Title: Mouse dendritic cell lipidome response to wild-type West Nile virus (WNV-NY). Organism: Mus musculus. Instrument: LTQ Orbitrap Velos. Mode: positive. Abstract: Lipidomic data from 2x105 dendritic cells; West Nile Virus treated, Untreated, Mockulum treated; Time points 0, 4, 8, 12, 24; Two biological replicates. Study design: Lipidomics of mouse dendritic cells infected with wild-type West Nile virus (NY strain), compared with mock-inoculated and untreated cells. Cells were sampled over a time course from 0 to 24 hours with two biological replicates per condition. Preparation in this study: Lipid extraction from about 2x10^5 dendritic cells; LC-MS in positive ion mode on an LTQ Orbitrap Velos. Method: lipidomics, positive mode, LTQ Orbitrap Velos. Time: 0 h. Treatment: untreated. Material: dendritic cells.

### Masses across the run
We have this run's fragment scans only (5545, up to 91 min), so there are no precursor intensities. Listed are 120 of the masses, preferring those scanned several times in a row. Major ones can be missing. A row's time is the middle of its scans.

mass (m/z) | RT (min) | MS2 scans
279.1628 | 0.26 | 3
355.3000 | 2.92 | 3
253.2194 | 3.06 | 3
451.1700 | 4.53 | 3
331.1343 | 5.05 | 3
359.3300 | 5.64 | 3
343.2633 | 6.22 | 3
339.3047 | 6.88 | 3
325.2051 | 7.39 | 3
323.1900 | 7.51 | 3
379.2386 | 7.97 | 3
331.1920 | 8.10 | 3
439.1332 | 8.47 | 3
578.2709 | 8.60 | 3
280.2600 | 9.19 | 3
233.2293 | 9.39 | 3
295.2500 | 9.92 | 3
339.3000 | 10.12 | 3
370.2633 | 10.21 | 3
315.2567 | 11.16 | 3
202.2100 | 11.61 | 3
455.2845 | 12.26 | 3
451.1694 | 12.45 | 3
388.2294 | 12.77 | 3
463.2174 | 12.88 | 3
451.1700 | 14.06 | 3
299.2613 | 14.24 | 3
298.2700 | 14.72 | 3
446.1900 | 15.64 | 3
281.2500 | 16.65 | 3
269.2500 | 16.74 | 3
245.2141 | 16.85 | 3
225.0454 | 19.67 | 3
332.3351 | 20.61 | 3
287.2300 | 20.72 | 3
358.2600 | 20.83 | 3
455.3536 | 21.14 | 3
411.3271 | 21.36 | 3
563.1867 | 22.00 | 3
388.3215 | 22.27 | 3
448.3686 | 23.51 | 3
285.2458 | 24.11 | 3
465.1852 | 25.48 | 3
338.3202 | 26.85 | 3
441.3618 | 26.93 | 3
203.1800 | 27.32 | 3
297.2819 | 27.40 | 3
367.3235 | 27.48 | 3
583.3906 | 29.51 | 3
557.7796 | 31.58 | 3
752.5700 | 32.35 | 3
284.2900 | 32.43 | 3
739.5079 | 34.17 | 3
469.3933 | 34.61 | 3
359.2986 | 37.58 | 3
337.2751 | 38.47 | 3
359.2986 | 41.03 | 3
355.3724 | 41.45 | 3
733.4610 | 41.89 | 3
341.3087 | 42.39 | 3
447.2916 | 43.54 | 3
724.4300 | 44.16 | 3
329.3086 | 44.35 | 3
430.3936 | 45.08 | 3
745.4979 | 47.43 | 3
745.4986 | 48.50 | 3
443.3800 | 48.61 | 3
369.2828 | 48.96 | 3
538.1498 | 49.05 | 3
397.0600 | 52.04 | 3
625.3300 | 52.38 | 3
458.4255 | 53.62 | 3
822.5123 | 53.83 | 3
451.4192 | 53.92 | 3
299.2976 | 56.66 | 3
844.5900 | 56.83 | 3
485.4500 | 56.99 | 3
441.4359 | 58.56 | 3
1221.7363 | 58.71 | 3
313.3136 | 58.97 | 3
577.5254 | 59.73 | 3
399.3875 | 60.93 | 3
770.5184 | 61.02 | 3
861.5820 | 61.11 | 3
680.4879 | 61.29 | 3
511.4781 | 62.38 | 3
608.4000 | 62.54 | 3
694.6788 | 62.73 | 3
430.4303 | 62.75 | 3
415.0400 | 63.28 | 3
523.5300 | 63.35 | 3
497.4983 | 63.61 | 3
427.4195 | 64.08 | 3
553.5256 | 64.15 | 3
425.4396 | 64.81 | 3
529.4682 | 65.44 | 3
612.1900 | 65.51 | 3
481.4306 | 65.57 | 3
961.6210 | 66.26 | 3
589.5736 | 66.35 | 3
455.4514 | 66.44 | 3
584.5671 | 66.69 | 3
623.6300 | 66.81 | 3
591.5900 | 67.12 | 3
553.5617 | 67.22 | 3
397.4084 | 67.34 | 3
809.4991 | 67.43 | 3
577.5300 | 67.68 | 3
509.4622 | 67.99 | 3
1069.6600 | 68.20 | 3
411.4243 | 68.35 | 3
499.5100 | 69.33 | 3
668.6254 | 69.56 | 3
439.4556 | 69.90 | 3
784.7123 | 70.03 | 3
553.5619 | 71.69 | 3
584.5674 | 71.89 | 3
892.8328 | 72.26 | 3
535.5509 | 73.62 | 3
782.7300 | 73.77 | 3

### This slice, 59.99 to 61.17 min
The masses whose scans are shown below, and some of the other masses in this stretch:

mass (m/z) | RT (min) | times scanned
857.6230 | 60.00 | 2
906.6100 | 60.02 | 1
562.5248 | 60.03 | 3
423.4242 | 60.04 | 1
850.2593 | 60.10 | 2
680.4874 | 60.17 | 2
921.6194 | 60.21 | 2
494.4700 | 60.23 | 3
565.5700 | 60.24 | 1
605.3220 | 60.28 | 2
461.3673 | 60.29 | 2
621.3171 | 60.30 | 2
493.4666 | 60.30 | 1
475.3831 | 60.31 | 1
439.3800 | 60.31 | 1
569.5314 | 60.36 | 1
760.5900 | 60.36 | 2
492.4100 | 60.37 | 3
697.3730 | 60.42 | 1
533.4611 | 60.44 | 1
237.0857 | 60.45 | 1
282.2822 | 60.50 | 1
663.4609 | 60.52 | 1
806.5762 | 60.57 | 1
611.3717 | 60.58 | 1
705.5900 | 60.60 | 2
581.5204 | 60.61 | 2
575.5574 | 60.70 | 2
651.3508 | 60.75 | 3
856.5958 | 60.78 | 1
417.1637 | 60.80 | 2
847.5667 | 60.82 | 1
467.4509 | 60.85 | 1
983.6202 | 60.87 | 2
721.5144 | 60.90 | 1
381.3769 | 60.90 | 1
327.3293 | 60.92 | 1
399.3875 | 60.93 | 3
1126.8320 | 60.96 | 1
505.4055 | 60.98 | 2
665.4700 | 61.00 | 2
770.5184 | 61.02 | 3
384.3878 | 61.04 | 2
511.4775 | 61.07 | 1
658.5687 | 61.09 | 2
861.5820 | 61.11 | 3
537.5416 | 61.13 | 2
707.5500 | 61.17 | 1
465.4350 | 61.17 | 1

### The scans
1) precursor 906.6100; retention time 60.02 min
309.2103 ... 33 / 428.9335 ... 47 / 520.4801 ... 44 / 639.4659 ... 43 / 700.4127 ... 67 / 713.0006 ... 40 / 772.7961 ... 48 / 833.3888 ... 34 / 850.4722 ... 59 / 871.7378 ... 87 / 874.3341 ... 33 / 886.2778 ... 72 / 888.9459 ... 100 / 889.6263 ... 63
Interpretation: Best ion formula, uncertain: C47H87NO13P+. What was isolated is the M+2 isotope of that ion.

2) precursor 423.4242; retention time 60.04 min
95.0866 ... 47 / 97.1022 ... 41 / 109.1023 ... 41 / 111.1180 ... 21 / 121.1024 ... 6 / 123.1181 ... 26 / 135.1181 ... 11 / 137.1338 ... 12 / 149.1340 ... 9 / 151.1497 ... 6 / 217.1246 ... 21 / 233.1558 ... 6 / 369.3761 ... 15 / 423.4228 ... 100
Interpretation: Likely formula C28H54O2 ([M+H]+, ion C28H55O2+). (p = 0.73)

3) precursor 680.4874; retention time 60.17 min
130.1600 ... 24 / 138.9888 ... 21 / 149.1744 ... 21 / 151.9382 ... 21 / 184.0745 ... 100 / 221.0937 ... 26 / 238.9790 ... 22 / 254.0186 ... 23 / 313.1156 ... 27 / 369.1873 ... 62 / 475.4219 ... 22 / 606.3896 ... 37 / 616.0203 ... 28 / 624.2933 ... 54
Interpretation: Best ion formula, uncertain: C35H71NO9P+. (p = 0.51)

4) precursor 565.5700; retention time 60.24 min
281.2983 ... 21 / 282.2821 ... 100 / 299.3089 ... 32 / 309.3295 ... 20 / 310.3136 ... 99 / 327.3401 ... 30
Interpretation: [M+H]+ of C36H72N2O2; probably N-[2-(hexadecanoylamino)ethyl]octadecanamide, CCCCCCCCCCCCCCCCCC(=O)NCCNC(=O)CCCCCCCCCCCCCCC or a near isomer. (p = 0.73) Likely class: Fatty Acyls.

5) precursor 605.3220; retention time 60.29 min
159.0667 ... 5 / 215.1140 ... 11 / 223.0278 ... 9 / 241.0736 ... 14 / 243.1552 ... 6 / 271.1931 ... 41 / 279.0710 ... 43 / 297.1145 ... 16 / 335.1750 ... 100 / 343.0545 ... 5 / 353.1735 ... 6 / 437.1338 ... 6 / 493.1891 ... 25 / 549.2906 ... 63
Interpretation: Likely Bis (2,4-di-tert-butylphenyl) pentaerythritol diphosphite, CC(C)(C)c1ccc(OP2OCC3(CO2)COP(Oc2ccc(C(C)(C)C)cc2C(C)(C)C)OC3)c(C(C)(C)C)c1 (C33H50O6P2, [M+H]+). A better scan would help confirm this. (p = 0.73).
Candidates for C33H50O6P2 [M+H]+, with the chance of each: Bis (2,4-di-tert-butylphenyl) pentaerythritol diphosphite, CC(C)(C)c1ccc(OP2OCC3(CO2)COP(Oc2ccc(C(C)(C)C)cc2C(C)(C)C)OC3)c(C(C)(C)C)c1 73% | none of these 27%

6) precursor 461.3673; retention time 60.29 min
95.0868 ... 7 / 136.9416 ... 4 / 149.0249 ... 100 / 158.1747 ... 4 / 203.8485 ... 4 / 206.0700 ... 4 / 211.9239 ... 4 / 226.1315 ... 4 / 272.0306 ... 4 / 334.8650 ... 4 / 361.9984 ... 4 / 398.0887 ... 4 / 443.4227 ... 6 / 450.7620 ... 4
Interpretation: Best ion formula, uncertain: C29H49O4+. A better scan would help confirm this. (p = 0.70).
Candidates for C29H48O4 [M+H]+, with the chance of each: 1-O-decyl 2-O-undecyl benzene-1,2-dicarboxylate, CCCCCCCCCCCOC(=O)c1ccccc1C(=O)OCCCCCCCCCC 17% | 1-O-decyl 2-O-(9-methyldecyl) benzene-1,2-dicarboxylate, CCCCCCCCCCOC(=O)c1ccccc1C(=O)OCCCCCCCCC(C)C 5% | 2-O-(8-methylnonyl) 1-O-undecyl benzene-1,2-dicarboxylate, CCCCCCCCCCCOC(=O)c1ccccc1C(=O)OCCCCCCCC(C)C 3% | none of these 75%

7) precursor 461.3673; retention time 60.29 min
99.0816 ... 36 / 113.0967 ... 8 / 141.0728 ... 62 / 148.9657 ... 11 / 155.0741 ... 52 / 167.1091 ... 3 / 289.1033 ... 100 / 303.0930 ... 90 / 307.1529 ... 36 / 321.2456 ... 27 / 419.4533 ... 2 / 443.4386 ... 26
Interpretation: Best ion formula, uncertain: C29H49O4+. A better scan would help confirm this. Much of the strong signal is not assigned to this ion.

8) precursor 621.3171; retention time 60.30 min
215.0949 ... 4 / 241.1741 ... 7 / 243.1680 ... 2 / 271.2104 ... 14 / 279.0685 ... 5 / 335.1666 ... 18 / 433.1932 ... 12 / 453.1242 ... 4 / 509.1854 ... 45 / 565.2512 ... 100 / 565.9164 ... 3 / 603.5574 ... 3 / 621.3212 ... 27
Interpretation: Likely formula C33H50O7P2 ([M+H]+, ion C33H51O7P2+). (p = 0.89). Likely class: Benzene and substituted derivatives. A better scan would help confirm this.
Candidates for C33H50O7P2 [M+H]+, with the chance of each: CC(C)(C)c1ccc(OP2OCC3(CO2)COP(=O)(Oc2ccc(C(C)(C)C)cc2C(C)(C)C)OC3)c(C(C)(C)C)c1 29% | CC(C)(C)c1ccc(OP2(=O)OCC3(CO2)COP(=O)(c2ccc(C(C)(C)C)cc2C(C)(C)C)OC3)c(C(C)(C)C)c1 (in silico) 3% | none of these 68%

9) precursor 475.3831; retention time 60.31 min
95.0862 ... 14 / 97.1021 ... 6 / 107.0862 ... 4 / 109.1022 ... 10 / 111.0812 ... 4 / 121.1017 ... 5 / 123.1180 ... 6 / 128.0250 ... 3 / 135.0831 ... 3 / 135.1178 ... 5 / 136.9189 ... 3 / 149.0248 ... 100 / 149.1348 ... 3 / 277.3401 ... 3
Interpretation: Likely formula C30H50O4 ([M+H]+, ion C30H51O4+). (p = 0.93)

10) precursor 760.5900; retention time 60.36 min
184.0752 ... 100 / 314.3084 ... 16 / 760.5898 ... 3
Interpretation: Likely formula C42H82NO8P ([M+H]+, ion C42H83NO8P+). (p = 0.81)

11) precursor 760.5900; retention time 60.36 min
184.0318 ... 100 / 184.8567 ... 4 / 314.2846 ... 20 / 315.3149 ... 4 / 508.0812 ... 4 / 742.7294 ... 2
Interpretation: Best ion formula, uncertain: C42H83NO8P+. (p = 0.60)

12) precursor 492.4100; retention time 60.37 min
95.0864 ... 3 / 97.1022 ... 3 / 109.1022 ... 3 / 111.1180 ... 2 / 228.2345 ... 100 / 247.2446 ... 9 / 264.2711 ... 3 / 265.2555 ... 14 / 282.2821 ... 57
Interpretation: Best ion formula, uncertain: C30H54NO4+. Another ion of the same compound would help confirm this. (p = 0.56)

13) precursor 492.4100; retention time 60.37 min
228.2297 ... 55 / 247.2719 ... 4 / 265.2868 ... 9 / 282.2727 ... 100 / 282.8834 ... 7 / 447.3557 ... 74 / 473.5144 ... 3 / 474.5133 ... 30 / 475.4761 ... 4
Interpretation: Precursor loses C2H7N to 447.3557. Best ion formula, uncertain: C30H54NO4+. Another ion of the same compound would help confirm this. Much of the strong signal is not assigned to this ion.

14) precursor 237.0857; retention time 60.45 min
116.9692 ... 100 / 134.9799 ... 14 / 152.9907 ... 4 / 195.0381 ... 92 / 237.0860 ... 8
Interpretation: Probably not a sample metabolite as such: calcium adduct ion, CaC8H21O3S+. A better scan would help confirm this. (p = 0.72)

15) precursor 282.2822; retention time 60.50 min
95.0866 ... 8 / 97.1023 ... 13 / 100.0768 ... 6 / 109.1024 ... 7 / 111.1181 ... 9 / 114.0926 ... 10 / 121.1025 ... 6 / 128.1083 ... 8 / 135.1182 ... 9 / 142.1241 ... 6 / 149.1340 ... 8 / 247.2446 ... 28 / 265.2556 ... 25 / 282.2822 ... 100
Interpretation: Precursor loses NH3 to 265.2556, H2O + NH3 to 247.2446. Probably FA 18:1 amide, C18H35NO, as [M+H]+. (p = 0.75)

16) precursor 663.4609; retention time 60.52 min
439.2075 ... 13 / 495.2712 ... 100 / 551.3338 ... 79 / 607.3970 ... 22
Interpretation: Precursor loses C4H8 to 607.3970. Likely Tris(2,4-di-tert-butylphenyl)phosphate, CC(C)(C)c1ccc(OP(=O)(Oc2ccc(C(C)(C)C)cc2C(C)(C)C)Oc2ccc(C(C)(C)C)cc2C(C)(C)C)c(C(C)(C)C)c1 (C42H63O4P, [M+H]+). (p = 0.80). Likely class: Organic phosphoric acids and derivatives.
Candidates for C42H63O4P [M+H]+, with the chance of each: Tris(2,4-di-tert-butylphenyl)phosphate, CC(C)(C)c1ccc(OP(=O)(Oc2ccc(C(C)(C)C)cc2C(C)(C)C)Oc2ccc(C(C)(C)C)cc2C(C)(C)C)c(C(C)(C)C)c1 80% | tris(3,5-ditert-butylphenyl) phosphate, CC(C)(C)c1cc(OP(=O)(Oc2cc(C(C)(C)C)cc(C(C)(C)C)c2)Oc2cc(C(C)(C)C)cc(C(C)(C)C)c2)cc(C(C)(C)C)c1 4% | none of these 16%

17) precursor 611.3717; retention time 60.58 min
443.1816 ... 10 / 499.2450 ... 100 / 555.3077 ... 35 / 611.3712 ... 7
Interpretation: Precursor loses C4H8 to 555.3077. Best ion formula, uncertain: C40H52O3P+. (p = 0.66).
Candidates for C40H51O3P [M+H]+, with the chance of each: CC(C)(C)c1ccc(OP(Oc2ccc(-c3ccccc3)cc2)Oc2ccc(C(C)(C)C)cc2C(C)(C)C)c(C(C)(C)C)c1 (in silico) 10% | none of these 90%

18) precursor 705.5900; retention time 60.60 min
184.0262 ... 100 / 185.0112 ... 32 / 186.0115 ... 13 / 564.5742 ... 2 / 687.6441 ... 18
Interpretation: Best ion formula, uncertain: C39H82N2O6P+.

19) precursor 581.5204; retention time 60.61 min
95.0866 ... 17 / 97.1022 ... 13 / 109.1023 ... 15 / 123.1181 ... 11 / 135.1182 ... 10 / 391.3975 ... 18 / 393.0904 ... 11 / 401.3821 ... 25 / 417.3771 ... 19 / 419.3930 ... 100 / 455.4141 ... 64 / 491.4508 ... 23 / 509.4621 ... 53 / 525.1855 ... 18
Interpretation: Best ion formula, uncertain: C36H69O5+. (p = 0.65)

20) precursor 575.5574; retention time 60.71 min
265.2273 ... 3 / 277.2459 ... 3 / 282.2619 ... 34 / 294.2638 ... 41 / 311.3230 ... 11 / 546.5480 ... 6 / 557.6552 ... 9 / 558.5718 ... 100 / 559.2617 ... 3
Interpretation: Composition C37H71N2O2+; not identified further. A better scan would help confirm this. Much of the strong signal is not assigned to this ion.

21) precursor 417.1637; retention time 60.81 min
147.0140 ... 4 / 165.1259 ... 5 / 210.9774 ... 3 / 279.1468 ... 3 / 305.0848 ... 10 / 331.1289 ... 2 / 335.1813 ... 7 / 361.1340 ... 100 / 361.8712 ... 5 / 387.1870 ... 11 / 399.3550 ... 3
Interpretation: [M+H]+ of C19H30O6P2; best candidate, uncertain: CC(C)(C)c1ccc(OP2OCC3(COP(O)OC3)CO2)c(C(C)(C)C)c1. A better scan would help confirm this. (p = 0.52).
Candidates for C19H30O6P2 [M+H]+, with the chance of each: CC(C)(C)c1ccc(OP2OCC3(COP(O)OC3)CO2)c(C(C)(C)C)c1 52% | none of these 48%

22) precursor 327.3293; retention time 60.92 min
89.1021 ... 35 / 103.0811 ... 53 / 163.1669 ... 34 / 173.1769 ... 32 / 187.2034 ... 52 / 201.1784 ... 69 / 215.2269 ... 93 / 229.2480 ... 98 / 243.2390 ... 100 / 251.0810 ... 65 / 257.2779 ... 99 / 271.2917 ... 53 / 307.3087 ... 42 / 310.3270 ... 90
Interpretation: Best ion formula, uncertain: C21H43O2+. A better scan would help confirm this. Much of the strong signal is not assigned to this ion.

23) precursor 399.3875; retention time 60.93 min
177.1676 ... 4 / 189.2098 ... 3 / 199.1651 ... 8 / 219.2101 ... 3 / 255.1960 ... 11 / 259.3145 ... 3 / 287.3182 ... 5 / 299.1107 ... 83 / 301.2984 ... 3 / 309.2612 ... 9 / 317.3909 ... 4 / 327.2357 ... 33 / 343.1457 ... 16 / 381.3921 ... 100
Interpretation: Best ion formula, uncertain: C25H51O3+. A better scan would help confirm this. Much of the strong signal is not assigned to this ion.

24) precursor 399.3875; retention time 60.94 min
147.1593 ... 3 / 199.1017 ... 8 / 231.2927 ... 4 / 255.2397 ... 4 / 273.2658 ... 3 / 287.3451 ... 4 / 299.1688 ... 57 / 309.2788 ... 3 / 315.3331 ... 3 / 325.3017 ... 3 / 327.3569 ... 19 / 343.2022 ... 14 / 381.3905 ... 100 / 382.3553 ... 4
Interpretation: Best ion formula, uncertain: C25H51O3+. A better scan would help confirm this. Much of the strong signal is not assigned to this ion.

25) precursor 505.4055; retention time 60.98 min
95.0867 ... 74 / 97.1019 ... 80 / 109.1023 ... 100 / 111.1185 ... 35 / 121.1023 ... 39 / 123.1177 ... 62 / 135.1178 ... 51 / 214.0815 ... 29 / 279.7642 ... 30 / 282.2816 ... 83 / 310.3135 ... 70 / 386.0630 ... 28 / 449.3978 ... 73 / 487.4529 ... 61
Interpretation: Best ion formula, uncertain: C30H53N2O4+. A better scan would help confirm this. (p = 0.66)

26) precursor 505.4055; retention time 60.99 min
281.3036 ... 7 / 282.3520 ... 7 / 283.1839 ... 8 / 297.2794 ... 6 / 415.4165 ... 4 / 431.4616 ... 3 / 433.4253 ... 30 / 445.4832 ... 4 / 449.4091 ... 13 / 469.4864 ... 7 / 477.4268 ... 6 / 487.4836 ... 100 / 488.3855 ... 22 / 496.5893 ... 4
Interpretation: Best ion formula, uncertain: C30H53N2O4+. A better scan would help confirm this. Much of the strong signal is not assigned to this ion.

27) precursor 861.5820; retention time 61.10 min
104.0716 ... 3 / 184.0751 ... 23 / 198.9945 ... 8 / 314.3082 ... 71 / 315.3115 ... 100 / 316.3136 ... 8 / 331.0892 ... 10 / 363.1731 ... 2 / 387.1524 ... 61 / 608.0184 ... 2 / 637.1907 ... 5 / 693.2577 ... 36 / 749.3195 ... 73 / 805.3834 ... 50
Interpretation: Tentatively the lipid PC 40:9;O (C48H78NO9P, [M+NH4]+). (p = 0.65)

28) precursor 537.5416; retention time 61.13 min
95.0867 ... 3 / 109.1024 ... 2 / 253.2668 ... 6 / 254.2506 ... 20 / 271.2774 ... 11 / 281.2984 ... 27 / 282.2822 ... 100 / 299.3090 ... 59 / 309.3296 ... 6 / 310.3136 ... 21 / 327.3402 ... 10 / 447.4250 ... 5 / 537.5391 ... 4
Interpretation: Likely formula C34H68N2O2 ([M+H]+, ion C34H69N2O2+). (p = 0.99) Likely class: Fatty Acyls.

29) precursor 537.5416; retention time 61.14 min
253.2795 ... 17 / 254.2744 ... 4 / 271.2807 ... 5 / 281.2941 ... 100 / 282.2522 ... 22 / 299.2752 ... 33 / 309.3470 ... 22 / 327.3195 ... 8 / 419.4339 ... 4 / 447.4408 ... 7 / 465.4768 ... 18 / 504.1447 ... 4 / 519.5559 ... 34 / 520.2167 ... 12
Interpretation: Composition C34H69N2O2+; not identified further. A better scan would help confirm this.

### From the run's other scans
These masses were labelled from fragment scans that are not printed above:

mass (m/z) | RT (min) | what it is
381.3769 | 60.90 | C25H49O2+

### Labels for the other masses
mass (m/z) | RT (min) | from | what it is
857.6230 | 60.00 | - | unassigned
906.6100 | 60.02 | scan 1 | perhaps an isotope peak of C47H87NO13P+
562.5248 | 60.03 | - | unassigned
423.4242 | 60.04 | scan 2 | probably C28H54O2 [M+H]+
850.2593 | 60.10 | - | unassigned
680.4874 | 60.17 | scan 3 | tentatively C35H71NO9P+
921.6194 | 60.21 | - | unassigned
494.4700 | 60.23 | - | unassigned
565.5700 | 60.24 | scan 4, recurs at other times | likely N-[2-(hexadecanoylamino)ethyl]octadecanamide or an isomer, C36H72N2O2 [M+H]+, usually a lab contaminant (perhaps background, or a peak's tail)
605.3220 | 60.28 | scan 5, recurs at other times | likely Bis (2,4-di-tert-butylphenyl) pentaerythritol diphosphite, C33H50O6P2 [M+H]+, usually a lab contaminant (perhaps background, or a peak's tail)
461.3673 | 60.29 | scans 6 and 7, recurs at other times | tentatively C29H49O4+ (perhaps background, or a peak's tail)
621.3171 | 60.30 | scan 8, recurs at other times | probably C33H50O7P2 [M+H]+ (perhaps background, or a peak's tail)
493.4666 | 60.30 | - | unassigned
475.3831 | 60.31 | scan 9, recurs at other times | probably C30H50O4 [M+H]+ (perhaps background, or a peak's tail)
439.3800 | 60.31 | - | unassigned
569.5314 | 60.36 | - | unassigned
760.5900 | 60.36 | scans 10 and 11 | probably C42H82NO8P [M+H]+
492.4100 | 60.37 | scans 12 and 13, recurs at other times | tentatively C30H54NO4+ (perhaps background, or a peak's tail)
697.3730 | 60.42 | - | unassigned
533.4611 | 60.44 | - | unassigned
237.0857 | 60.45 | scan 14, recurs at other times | probably a calcium adduct ion (perhaps background, or a peak's tail)
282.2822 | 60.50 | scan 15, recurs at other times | likely FA 18:1 amide, C18H35NO [M+H]+, usually a lab contaminant (perhaps background, or a peak's tail)
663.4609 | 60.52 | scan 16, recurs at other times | likely Tris(2,4-di-tert-butylphenyl)phosphate, C42H63O4P [M+H]+, usually a lab contaminant (perhaps background, or a peak's tail)
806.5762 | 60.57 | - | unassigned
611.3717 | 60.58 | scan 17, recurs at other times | tentatively C40H52O3P+ (perhaps background, or a peak's tail)
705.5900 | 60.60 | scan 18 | tentatively C39H82N2O6P+
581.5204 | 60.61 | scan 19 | tentatively C36H69O5+
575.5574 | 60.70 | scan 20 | probably C37H71N2O2+ (the spectrum may be mixed)
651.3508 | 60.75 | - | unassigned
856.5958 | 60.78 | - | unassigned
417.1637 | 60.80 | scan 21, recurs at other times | tentatively CC(C)(C)c1ccc(OP2OCC3(COP(O)OC3)CO2)c(C(C)(C)C)c1, C19H30O6P2 [M+H]+, usually a lab contaminant (perhaps background, or a peak's tail)
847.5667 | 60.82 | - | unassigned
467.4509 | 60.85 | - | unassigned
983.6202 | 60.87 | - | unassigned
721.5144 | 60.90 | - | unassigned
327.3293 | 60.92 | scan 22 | tentatively C21H43O2+ (the spectrum may be mixed)
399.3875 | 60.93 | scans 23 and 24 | tentatively C25H51O3+ (the spectrum may be mixed)
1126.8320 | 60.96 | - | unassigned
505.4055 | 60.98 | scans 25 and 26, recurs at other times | tentatively C30H53N2O4+ (perhaps background, or a peak's tail)
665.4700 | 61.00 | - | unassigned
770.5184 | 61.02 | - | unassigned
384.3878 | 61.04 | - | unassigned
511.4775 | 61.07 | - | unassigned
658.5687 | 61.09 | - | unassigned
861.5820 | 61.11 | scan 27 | tentatively PC 40:9;O, C48H78NO9P [M+NH4]+
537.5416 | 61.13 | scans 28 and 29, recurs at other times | probably C34H68N2O2 [M+H]+ (perhaps background, or a peak's tail)
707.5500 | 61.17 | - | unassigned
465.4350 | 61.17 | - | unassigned